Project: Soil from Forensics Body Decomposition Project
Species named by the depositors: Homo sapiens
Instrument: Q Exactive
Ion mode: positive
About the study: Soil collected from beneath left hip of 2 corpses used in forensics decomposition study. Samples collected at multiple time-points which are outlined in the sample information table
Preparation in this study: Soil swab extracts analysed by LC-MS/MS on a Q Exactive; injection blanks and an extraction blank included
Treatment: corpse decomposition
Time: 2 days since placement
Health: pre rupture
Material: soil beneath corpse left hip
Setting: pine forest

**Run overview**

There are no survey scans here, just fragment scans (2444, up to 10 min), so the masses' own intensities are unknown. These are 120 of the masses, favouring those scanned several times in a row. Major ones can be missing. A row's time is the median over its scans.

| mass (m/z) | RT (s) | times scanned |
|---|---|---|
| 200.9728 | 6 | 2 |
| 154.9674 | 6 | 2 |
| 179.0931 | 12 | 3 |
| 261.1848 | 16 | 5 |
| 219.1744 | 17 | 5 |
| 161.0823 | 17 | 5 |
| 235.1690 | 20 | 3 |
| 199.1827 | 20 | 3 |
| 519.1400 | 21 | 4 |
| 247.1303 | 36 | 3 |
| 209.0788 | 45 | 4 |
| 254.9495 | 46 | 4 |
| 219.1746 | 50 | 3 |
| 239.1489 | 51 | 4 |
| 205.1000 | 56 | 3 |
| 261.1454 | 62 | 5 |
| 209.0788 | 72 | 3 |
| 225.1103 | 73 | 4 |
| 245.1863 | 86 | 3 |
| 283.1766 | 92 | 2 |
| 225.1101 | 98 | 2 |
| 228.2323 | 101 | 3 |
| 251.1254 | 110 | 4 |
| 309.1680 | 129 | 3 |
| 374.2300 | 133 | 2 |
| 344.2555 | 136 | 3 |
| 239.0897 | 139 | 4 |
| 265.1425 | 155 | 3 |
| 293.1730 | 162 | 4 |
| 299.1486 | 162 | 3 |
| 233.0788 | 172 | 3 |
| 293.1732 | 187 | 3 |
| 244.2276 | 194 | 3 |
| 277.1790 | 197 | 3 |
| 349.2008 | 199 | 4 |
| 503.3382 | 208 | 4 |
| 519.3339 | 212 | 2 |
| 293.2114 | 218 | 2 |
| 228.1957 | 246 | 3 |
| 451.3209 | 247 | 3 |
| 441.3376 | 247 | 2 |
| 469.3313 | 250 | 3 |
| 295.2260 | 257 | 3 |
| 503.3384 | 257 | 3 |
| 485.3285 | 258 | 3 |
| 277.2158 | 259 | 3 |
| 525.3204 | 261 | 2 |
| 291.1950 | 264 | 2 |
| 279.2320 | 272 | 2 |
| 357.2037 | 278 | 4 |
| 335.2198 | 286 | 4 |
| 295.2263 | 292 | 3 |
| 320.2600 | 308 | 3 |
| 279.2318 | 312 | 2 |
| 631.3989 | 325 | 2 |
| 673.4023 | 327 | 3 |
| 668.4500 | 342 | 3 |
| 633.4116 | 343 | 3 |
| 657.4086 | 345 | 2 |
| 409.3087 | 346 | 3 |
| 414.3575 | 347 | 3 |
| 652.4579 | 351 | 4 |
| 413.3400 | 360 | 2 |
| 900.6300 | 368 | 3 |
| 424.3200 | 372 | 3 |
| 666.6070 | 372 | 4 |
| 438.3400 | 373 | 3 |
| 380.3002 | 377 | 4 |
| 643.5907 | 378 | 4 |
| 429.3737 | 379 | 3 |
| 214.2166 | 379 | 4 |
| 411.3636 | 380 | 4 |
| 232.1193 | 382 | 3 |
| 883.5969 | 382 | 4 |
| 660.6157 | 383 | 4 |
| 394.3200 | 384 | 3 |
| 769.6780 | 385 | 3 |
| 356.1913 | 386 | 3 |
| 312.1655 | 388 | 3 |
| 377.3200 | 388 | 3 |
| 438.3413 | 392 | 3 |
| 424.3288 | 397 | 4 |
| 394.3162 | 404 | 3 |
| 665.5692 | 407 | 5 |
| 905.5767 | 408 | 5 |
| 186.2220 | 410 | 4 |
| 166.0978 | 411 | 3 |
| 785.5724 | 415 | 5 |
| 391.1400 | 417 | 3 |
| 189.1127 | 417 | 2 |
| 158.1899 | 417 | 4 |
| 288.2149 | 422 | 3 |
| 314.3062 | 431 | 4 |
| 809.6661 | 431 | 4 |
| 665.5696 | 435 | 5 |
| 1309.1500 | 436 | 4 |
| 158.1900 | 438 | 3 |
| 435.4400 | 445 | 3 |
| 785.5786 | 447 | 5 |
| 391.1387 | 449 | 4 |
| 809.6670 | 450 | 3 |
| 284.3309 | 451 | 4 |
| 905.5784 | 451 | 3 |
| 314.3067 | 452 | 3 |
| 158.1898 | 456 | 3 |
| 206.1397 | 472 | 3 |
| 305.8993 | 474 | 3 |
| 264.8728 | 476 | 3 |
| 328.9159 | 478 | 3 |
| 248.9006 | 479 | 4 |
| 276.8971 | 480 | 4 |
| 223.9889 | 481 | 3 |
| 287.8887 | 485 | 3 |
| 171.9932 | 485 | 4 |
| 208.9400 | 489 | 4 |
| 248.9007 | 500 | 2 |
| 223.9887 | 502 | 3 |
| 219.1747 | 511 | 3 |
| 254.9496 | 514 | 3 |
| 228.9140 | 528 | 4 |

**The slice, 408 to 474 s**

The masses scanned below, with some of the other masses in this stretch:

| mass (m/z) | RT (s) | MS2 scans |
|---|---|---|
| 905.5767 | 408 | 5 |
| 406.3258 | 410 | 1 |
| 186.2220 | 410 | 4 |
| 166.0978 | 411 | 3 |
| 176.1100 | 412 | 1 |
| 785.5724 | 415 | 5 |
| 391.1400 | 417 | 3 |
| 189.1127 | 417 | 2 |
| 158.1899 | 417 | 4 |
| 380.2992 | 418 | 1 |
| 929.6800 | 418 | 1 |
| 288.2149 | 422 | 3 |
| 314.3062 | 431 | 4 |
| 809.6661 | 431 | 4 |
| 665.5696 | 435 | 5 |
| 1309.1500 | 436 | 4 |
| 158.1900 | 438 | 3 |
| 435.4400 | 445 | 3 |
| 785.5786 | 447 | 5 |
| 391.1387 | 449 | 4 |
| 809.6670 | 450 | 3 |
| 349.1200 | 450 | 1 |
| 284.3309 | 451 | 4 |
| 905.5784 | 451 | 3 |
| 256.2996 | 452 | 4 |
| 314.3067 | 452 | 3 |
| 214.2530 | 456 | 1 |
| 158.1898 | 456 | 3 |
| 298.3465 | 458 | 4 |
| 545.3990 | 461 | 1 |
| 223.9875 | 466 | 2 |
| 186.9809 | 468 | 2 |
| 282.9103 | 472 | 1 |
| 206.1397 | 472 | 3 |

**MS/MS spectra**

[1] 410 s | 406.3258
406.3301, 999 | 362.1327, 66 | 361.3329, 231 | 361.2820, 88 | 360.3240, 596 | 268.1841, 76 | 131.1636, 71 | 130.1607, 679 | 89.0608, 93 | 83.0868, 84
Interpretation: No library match. No confident formula. Small ions: 89.0608 C4H9O2+.

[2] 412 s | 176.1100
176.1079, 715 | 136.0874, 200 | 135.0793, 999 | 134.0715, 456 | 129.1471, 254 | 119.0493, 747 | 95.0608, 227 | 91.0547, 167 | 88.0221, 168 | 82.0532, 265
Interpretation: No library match. No confident formula.

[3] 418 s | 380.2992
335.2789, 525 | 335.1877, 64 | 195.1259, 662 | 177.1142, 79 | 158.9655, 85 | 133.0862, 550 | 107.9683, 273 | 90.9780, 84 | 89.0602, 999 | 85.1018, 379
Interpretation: The ion is C19H42NO6+. (p = 0.95). Class: Carboxylic acids and derivatives. This scan alone may not settle the call.
Peak formulas, by exact mass: m/z 335.2789 C18H39O5+ | m/z 195.1259 C11H17NO2+• | m/z 133.0862 C6H13O3+ | m/z 89.0602 C4H9O2+ | m/z 85.1018 C6H13+

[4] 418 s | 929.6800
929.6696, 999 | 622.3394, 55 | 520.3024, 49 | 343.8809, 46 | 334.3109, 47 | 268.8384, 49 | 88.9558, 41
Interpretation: Best ion formula, uncertain: C48H97O16+. This ion alone may not settle the call.

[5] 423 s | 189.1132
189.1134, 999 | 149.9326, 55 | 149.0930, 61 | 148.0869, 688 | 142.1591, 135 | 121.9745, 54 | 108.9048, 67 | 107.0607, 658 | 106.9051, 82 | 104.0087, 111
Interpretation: Best ion formula, uncertain: C10H13N4+. (p = 0.50).
Peak formulas, by exact mass: m/z 189.1134 C10H13N4+ (precursor) | m/z 148.0869 C8H10N3+ | m/z 107.0607 C6H7N2+

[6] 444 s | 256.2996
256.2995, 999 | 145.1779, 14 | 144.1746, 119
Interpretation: The ion is C17H38N+. (p = 1.00). Class: Organonitrogen compounds.
Peak formulas, by exact mass: m/z 256.2995 C17H38N+ (precursor) | m/z 144.1746 C9H22N+

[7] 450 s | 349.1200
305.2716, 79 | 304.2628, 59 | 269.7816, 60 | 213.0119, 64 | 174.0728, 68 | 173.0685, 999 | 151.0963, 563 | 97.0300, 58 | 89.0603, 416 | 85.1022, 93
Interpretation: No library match. No confident formula. Small ions: 89.0603 C4H9O2+, 85.1022 C6H13+.

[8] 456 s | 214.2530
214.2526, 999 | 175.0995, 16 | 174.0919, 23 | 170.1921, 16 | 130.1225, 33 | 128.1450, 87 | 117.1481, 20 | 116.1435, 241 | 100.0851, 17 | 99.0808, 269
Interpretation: The ion is C14H32N+.

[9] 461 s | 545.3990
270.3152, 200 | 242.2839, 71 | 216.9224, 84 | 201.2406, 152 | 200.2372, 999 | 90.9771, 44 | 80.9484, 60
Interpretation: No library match. Formula candidates: C29H57N2O5S+, score 0.18.

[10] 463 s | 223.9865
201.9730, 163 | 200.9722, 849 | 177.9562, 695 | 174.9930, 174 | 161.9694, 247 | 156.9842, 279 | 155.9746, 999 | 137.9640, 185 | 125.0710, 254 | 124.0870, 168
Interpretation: Likely inorganic or metal-containing ion. (p = 0.80)

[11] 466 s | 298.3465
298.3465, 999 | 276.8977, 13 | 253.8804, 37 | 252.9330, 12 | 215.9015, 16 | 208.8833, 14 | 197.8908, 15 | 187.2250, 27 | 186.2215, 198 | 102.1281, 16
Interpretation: The ion is C20H44N+. This scan alone may not settle the call. (p = 0.92).
Peak formulas, by exact mass: m/z 298.3465 C20H44N+ (precursor) | m/z 186.2215 C12H28N+ | m/z 102.1281 C6H16N+

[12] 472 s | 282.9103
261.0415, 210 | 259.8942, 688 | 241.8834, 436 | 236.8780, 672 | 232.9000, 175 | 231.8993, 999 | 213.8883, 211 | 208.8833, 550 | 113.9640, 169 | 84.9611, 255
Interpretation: Likely inorganic or metal-containing ion. (p = 0.80)

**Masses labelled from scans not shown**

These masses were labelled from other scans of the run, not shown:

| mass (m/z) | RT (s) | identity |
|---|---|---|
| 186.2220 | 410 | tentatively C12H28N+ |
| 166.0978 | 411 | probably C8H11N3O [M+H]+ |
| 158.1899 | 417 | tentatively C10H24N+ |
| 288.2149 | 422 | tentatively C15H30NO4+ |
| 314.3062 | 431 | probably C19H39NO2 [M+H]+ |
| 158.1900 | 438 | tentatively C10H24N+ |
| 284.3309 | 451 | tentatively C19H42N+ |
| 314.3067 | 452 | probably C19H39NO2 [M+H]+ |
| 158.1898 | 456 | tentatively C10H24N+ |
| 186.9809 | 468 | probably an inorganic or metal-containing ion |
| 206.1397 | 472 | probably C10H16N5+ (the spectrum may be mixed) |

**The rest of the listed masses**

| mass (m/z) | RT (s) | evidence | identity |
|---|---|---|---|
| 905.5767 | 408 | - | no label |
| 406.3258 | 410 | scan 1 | no label |
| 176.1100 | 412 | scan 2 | no label |
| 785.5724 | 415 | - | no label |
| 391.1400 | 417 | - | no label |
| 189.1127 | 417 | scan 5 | tentatively C10H13N4+ |
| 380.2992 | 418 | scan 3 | probably C19H42NO6+ |
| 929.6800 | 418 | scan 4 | tentatively C48H97O16+ |
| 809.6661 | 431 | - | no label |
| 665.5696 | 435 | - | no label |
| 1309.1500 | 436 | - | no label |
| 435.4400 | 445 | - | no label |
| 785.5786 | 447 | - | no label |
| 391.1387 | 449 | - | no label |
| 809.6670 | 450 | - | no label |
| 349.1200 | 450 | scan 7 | no label |
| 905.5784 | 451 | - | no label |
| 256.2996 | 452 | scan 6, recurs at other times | C17H38N+ (perhaps background, or a peak's tail) |
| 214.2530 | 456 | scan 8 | probably C14H32N+ |
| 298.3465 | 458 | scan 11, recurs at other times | probably C20H44N+ (perhaps background, or a peak's tail) |
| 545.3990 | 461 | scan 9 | no label |
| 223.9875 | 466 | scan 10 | probably an inorganic or metal-containing ion |
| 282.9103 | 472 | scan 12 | probably an inorganic or metal-containing ion |